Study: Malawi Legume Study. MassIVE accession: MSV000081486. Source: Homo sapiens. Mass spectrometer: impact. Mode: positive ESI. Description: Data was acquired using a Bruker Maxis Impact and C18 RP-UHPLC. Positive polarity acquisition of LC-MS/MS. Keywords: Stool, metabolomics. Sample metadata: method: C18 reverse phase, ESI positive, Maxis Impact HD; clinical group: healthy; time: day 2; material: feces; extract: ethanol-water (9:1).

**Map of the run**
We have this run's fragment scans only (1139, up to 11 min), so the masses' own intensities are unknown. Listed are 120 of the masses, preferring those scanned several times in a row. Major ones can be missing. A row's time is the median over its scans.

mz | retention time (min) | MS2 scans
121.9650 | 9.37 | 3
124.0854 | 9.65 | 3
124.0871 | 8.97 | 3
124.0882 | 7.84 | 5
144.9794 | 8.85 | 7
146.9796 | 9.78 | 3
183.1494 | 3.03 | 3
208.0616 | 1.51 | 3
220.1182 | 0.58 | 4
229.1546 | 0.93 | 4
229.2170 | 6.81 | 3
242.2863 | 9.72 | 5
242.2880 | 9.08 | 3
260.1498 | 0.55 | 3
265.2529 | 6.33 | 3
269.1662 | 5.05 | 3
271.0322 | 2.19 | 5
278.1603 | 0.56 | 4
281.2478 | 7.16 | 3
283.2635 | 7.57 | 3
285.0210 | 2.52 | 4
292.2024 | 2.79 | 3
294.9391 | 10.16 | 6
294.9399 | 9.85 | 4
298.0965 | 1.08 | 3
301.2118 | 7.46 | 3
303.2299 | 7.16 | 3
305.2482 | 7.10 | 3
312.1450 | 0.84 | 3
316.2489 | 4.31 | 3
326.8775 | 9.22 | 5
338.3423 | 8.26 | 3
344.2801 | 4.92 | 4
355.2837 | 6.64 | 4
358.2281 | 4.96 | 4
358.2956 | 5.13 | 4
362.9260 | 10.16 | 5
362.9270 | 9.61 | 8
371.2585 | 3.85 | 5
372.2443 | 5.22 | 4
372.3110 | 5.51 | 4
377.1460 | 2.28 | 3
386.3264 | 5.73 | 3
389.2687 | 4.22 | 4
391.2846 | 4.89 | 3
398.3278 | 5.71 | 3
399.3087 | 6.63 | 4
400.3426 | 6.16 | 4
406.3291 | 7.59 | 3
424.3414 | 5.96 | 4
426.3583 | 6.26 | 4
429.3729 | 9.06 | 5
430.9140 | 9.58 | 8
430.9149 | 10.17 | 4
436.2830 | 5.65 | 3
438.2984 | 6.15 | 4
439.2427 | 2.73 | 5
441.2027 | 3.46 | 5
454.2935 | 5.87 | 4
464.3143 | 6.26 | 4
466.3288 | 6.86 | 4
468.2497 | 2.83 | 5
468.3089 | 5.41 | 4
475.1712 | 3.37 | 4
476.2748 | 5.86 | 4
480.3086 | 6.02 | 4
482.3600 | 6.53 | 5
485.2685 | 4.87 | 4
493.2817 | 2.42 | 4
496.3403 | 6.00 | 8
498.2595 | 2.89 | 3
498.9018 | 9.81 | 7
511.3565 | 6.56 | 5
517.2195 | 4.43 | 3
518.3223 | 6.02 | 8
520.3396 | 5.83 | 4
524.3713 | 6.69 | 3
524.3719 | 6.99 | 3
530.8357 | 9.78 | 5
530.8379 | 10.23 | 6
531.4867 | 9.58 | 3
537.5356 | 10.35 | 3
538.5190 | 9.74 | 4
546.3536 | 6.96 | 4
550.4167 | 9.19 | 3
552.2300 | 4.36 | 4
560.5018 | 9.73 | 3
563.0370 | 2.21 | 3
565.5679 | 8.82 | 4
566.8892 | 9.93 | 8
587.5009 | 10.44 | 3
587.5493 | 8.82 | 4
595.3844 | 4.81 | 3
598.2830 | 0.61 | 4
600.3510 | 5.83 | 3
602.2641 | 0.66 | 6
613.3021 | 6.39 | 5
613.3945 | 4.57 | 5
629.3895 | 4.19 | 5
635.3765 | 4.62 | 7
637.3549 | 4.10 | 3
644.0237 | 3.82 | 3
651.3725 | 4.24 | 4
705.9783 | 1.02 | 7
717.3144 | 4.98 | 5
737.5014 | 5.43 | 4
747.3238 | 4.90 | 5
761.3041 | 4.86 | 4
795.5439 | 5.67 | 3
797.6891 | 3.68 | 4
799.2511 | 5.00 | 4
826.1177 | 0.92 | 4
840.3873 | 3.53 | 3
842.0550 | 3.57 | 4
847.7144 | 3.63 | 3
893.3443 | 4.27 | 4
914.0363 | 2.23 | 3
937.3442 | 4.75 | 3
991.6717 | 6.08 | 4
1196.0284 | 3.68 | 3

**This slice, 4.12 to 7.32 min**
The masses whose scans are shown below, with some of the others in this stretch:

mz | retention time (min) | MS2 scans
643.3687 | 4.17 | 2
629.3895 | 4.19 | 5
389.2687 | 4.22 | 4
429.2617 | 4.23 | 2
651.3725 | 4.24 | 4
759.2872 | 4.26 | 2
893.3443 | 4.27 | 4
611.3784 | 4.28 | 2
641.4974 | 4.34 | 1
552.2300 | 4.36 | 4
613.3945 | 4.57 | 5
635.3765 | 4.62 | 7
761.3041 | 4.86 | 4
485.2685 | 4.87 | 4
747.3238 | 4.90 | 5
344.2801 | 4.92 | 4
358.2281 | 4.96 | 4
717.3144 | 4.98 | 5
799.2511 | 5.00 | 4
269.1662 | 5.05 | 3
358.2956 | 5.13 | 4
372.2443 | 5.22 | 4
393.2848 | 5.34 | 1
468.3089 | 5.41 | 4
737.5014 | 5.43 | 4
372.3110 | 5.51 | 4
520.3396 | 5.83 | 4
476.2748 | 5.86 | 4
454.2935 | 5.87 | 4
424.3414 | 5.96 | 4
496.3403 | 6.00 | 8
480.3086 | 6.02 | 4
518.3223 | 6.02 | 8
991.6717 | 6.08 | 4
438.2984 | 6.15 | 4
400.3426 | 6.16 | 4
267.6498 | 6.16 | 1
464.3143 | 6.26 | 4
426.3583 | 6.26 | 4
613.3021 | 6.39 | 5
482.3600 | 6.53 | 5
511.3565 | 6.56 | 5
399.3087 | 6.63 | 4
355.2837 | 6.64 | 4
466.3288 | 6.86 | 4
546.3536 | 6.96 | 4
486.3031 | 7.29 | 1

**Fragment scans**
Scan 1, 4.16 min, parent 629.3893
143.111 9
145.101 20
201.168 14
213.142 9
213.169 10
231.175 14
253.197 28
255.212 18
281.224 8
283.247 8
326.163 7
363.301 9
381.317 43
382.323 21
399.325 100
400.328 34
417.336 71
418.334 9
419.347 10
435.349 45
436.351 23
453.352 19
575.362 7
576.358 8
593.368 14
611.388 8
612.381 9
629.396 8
Ion C33H57O11+, likely [M+H]+ of C33H56O11; structure open. Class: Steroids and steroid derivatives.
Assigned peaks:
  145.101 C11H13+
  231.175 C16H23O+
  253.197 C19H25+
  255.212 C19H27+
  399.325 C27H43O2+
  417.336 C27H45O3+
  435.349 C27H47O4+
  575.362 C33H51O8+
  593.368 C33H53O9+
  629.396 C33H57O11+ (precursor)

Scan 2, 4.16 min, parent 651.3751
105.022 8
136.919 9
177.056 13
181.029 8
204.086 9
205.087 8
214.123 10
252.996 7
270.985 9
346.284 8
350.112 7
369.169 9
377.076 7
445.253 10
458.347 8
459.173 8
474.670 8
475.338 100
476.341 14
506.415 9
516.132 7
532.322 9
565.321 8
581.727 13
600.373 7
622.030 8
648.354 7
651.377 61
Comes out with scan 1, and together they fit one molecule, C33H56O11, as [M+H]+ there and [M+Na]+ here. The ion is then C33H56NaO11+.
Assigned peaks:
  205.087 C12H13O3+
  445.253 C24H38NaO6+
  475.338 C27H48NaO5+
  651.377 C33H56NaO11+ (precursor)

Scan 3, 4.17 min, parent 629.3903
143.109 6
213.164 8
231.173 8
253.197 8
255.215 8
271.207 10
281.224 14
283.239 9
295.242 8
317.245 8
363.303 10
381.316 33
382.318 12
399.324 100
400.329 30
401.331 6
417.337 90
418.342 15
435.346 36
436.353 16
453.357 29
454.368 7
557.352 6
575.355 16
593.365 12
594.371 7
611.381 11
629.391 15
Ion C33H57O11+, likely [M+H]+ of C33H56O11; structure open. Class: Steroids and steroid derivatives.
Assigned peaks:
  213.164 C16H21+
  231.173 C16H23O+
  253.197 C19H25+
  271.207 C19H27O+
  295.242 C22H31+
  317.245 C21H33O2+
  399.324 C27H43O2+
  417.337 C27H45O3+
  435.346 C27H47O4+
  453.357 C27H49O5+
  557.352 C33H49O7+
  575.355 C33H51O8+
  593.365 C33H53O9+
  611.381 C33H55O10+
  629.391 C33H57O11+ (precursor)

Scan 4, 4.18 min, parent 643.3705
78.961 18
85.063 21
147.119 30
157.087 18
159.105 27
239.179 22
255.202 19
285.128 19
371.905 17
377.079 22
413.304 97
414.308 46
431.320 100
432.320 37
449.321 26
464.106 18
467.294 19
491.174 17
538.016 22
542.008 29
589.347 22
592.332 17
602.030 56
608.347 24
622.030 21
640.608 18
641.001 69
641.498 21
The ion is C33H55O12+. A better scan would help confirm this. Some main peaks are unassigned, so the spectrum may be mixed.

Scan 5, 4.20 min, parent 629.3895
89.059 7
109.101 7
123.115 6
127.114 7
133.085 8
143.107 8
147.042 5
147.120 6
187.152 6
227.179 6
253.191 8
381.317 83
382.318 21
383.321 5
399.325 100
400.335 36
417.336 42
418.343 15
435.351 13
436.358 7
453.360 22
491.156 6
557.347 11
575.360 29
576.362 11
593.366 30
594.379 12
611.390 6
Ion C33H57O11+, likely [M+H]+ of C33H56O11; structure open. Class: Steroids and steroid derivatives.
Assigned peaks:
  89.059 C4H9O2+
  109.101 C8H13+
  133.085 C6H13O3+
  143.107 C8H15O2+
  227.179 C17H23+
  399.325 C27H43O2+
  417.336 C27H45O3+
  435.351 C27H47O4+
  453.360 C27H49O5+
  557.347 C33H49O7+
  575.360 C33H51O8+
  593.366 C33H53O9+

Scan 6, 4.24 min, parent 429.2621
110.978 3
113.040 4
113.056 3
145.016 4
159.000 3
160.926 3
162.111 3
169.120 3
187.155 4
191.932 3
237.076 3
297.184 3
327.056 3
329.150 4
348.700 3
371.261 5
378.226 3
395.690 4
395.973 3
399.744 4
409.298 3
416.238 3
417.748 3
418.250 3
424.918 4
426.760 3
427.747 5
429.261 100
Best ion formula, uncertain: C24H38NaO5+.

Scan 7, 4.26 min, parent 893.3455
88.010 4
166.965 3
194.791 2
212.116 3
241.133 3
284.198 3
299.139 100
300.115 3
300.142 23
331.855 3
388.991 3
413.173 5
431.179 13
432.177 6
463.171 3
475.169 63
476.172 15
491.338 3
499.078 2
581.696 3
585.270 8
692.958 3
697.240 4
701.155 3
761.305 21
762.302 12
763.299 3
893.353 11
Ion C44H53N4O16+, likely [M+H]+ of C44H52N4O16; structure open.
Assigned peaks:
  299.139 C17H19N2O3+
  761.305 C39H45N4O12+
  893.353 C44H53N4O16+ (precursor)
Chance of each structure for C44H52N4O16 [M+H]+:
  C=CC1=C(C)C(=Cc2c(C)c(CCC(=O)O)c(Cc3[nH]c(C=C4NC(=O)C(C)=C4C=C)c(C)c3CCC(=O)OC3OCC(O)C(O)C3O)n2C2OC(C(=O)O)C(O)C(O)C2O)NC1=O (in silico): 0.04
  C=CC1=C(C)C(=Cc2[nH]c(Cc3[nH]c(C=C4NC(=O)C(C)=C4C=C)c(C)c3CCC(=O)OC3OCC(O)C(O)C3O)c(CCC(=O)OC3OC(C(=O)O)C(O)C(O)C3O)c2C)NC1=O (in silico): 0.03
  C=CC1=C(C)C(=Cc2c(C)c(CCC(=O)O)c(Cc3[nH]c(C=C4NC(=O)C(C)=C4C=C)c(C)c3CCC(=O)OC3OC(C(=O)O)C(O)C(O)C3O)n2C2OC(CO)C(O)C2O)NC1=O (in silico): 0.03
  not listed: 0.90

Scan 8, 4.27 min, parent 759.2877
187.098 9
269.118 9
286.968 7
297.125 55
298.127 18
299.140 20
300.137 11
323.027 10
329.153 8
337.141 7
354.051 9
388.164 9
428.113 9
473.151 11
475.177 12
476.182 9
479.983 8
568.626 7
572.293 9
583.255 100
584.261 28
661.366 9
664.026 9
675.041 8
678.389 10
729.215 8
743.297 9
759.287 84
Ion C39H43N4O12+, likely [M+H]+ of C39H42N4O12; structure open. Class: Tetrapyrroles and derivatives. A better scan would help confirm this.
Assigned peaks:
  269.118 C17H17O3+
  297.125 C17H17N2O3+
  299.140 C17H19N2O3+
  300.137 C21H18NO+
  329.153 C23H21O2+
  388.164 C23H22N3O3+
  428.113 C25H18NO6+
  572.293 C37H38N3O3+
  759.287 C39H43N4O12+ (precursor)

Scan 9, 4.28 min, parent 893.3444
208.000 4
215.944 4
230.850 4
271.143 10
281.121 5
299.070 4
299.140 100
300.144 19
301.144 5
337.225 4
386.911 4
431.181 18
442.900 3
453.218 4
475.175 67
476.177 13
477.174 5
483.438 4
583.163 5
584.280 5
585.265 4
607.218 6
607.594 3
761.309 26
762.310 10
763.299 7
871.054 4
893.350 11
Ion C44H53N4O16+, likely [M+H]+ of C44H52N4O16; structure open.
Assigned peaks:
  271.143 C16H19N2O2+
  299.140 C17H19N2O3+
  893.350 C44H53N4O16+ (precursor)
Chance of each structure for C44H52N4O16 [M+H]+:
  C=CC1=C(C)C(=Cc2c(C)c(CCC(=O)O)c(Cc3[nH]c(C=C4NC(=O)C(C)=C4C=C)c(C)c3CCC(=O)OC3OCC(O)C(O)C3O)n2C2OC(C(=O)O)C(O)C(O)C2O)NC1=O (in silico): 0.04
  C=CC1=C(C)C(=Cc2[nH]c(Cc3[nH]c(C=C4NC(=O)C(C)=C4C=C)c(C)c3CCC(=O)OC3OCC(O)C(O)C3O)c(CCC(=O)OC3OC(C(=O)O)C(O)C(O)C3O)c2C)NC1=O (in silico): 0.03
  C=CC1=C(C)C(=Cc2c(C)c(CCC(=O)O)c(Cc3[nH]c(C=C4NC(=O)C(C)=C4C=C)c(C)c3CCC(=O)OC3OC(C(=O)O)C(O)C(O)C3O)n2C2OC(CO)C(O)C2O)NC1=O (in silico): 0.03
  not listed: 0.90

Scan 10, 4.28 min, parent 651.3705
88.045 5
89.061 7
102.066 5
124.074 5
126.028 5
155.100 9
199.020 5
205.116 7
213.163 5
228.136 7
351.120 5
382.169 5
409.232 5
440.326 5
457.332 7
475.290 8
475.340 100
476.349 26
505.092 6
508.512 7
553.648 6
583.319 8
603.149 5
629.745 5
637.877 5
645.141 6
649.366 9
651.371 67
Comes out with scan 1, and the two masses fit one molecule, C33H56O11, as [M+H]+ there and [M+Na]+ here. So this ion is probably C33H56NaO11+.
Assigned peaks:
  89.061 C4H9O2+
  213.163 C16H21+
  475.340 C27H48NaO5+
  651.371 C33H56NaO11+ (precursor)

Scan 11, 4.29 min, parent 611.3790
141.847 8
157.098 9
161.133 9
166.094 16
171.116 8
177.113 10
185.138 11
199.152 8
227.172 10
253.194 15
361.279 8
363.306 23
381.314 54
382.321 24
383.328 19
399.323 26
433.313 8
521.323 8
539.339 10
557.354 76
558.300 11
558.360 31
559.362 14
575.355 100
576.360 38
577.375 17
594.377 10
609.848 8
Best ion formula, uncertain: C33H55O10+.

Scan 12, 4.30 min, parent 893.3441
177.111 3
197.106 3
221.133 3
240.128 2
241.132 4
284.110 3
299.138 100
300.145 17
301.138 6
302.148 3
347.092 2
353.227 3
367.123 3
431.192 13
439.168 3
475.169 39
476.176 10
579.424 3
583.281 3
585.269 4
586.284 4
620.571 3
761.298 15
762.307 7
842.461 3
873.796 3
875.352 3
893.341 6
Ion C44H53N4O16+, likely [M+H]+ of C44H52N4O16; structure open.
Assigned peaks:
  299.138 C17H19N2O3+
  300.145 C14H22NO6+
  301.138 C13H21N2O6+
  893.341 C44H53N4O16+ (precursor)
Chance of each structure for C44H52N4O16 [M+H]+:
  C=CC1=C(C)C(=Cc2c(C)c(CCC(=O)O)c(Cc3[nH]c(C=C4NC(=O)C(C)=C4C=C)c(C)c3CCC(=O)OC3OCC(O)C(O)C3O)n2C2OC(C(=O)O)C(O)C(O)C2O)NC1=O (in silico): 0.04
  C=CC1=C(C)C(=Cc2[nH]c(Cc3[nH]c(C=C4NC(=O)C(C)=C4C=C)c(C)c3CCC(=O)OC3OCC(O)C(O)C3O)c(CCC(=O)OC3OC(C(=O)O)C(O)C(O)C3O)c2C)NC1=O (in silico): 0.03
  C=CC1=C(C)C(=Cc2c(C)c(CCC(=O)O)c(Cc3[nH]c(C=C4NC(=O)C(C)=C4C=C)c(C)c3CCC(=O)OC3OC(C(=O)O)C(O)C(O)C3O)n2C2OC(CO)C(O)C2O)NC1=O (in silico): 0.03
  not listed: 0.90

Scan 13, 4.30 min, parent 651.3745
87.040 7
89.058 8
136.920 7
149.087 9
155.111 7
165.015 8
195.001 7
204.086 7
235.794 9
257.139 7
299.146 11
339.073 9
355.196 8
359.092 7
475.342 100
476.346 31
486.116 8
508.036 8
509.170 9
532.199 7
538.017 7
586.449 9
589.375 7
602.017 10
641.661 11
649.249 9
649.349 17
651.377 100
Appears at about the same time as scan 1, and together they fit one molecule, C33H56O11, as [M+H]+ there and [M+Na]+ here. The ion is then C33H56NaO11+.
Assigned peaks:
  165.015 C6H6NaO4+
  257.139 C13H21O5+
  299.146 C13H24NaO6+
  339.073 C15H15O9+
  355.196 C15H31O9+
  359.092 C13H20NaO10+
  589.375 C32H54NaO8+
  651.377 C33H56NaO11+ (precursor)

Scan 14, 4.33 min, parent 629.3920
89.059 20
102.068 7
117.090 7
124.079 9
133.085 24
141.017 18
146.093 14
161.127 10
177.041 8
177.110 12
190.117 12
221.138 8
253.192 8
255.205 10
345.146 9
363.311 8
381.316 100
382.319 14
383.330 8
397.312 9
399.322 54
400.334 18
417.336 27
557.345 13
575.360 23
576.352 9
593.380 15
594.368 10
Best ion formula, uncertain: C33H57O11+.

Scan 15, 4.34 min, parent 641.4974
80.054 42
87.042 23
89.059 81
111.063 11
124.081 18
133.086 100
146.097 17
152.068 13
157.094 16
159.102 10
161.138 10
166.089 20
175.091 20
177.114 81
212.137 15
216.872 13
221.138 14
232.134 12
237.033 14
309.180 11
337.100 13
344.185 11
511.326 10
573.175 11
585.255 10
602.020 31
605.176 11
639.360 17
Fragments with one fitting formula: 146.097 C10H12N+, 89.059 C4H9O2+. No confident formula. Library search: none.

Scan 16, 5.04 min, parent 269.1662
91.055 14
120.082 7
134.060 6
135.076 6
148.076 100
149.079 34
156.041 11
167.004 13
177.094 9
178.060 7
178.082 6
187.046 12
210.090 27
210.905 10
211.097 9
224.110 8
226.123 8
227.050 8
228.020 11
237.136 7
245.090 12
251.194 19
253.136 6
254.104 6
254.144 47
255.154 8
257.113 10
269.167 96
Ion C17H21N2O+, likely [M+H]+ of C17H20N2O; structure open.

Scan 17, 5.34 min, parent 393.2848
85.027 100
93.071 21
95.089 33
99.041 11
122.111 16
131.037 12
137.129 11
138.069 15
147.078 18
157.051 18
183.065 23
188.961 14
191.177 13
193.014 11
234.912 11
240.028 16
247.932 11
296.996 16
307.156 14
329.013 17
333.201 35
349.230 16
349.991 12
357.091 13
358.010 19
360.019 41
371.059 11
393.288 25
Fragments with one fitting formula: 93.071 C7H9+. No confident formula. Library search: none.

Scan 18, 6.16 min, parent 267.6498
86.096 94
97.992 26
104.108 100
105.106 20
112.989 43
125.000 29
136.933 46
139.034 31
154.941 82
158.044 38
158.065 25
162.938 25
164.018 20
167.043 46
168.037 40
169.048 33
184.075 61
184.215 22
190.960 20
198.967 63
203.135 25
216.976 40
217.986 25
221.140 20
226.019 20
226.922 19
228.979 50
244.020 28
No confident formula. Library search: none.

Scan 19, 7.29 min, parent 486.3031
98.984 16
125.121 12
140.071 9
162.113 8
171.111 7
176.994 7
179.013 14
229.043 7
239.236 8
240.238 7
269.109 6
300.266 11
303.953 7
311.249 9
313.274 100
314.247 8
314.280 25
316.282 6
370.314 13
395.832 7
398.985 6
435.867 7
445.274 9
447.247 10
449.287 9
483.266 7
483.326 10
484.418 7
Fragments with one fitting formula: 162.113 C7H16NO3+, 140.071 C7H10NO2+. No confident formula. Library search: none.

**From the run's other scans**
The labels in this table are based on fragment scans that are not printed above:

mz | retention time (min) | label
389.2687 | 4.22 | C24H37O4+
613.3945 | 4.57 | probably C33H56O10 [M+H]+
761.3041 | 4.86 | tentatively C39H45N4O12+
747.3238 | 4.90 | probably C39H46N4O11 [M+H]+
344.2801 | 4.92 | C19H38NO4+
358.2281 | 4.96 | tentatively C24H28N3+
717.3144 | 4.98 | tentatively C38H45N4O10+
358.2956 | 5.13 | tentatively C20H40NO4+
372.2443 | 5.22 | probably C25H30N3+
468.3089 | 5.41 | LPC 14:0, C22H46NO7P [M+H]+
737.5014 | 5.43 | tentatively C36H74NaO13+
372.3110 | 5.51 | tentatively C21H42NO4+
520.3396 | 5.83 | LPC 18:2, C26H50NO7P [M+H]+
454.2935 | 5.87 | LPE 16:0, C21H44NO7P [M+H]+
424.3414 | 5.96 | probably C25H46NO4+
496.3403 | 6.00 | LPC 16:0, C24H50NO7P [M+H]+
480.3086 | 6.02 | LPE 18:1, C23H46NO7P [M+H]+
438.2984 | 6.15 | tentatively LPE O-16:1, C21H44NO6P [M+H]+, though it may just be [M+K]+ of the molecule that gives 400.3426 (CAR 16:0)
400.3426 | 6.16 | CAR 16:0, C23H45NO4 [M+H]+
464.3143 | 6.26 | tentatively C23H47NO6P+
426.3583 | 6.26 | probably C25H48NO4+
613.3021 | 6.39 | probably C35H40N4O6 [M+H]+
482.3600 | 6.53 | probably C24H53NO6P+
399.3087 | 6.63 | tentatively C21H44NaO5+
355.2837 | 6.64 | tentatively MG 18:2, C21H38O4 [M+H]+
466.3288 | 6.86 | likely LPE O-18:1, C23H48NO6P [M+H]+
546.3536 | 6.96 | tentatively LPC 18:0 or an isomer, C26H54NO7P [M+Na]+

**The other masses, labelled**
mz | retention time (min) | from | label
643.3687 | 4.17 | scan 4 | probably C33H55O12+ (the spectrum may be mixed)
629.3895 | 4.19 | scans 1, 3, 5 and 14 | probably C33H56O11 [M+H]+
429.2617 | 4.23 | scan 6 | tentatively C24H38NaO5+
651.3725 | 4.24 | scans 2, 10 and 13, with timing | probably [M+Na]+ of the molecule that gives 629.3895 (C33H56O11)
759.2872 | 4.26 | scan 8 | probably C39H42N4O12 [M+H]+
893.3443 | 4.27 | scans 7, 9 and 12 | probably C44H52N4O16 [M+H]+
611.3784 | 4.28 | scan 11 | tentatively C33H55O10+
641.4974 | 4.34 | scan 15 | unknown
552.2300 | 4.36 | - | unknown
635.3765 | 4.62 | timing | probably [M+Na]+ of the molecule that gives 613.3945 (C33H56O10)
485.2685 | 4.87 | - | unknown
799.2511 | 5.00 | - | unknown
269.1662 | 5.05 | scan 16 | probably C17H20N2O [M+H]+
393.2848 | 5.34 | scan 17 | unknown
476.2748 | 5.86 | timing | probably [M+Na]+ of the molecule that gives 454.2935 (LPE 16:0)
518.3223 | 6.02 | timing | probably [M+Na]+ of the molecule that gives 496.3403 (LPC 16:0)
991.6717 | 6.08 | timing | probably [2M+H]+ of the molecule that gives 496.3403 (LPC 16:0)
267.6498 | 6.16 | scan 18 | unknown
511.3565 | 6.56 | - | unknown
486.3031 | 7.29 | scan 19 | unknown

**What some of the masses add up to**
- At 4.19 min, 2 masses probably come from one molecule, C33H56O11: 629.3895 [M+H]+ and 651.3725 [M+Na]+.
- At 4.57 min, 2 masses probably come from one molecule, C33H56O10: 613.3945 [M+H]+ and 635.3765 [M+Na]+.
- At 5.87 min, 2 masses probably come from one molecule, LPE 16:0 (C21H44NO7P): 454.2935 [M+H]+ and 476.2748 [M+Na]+.
- At 6.00 min, 3 masses probably come from one molecule, LPC 16:0 (C24H50NO7P): 496.3403 [M+H]+, 518.3223 [M+Na]+ and 991.6717 [2M+H]+.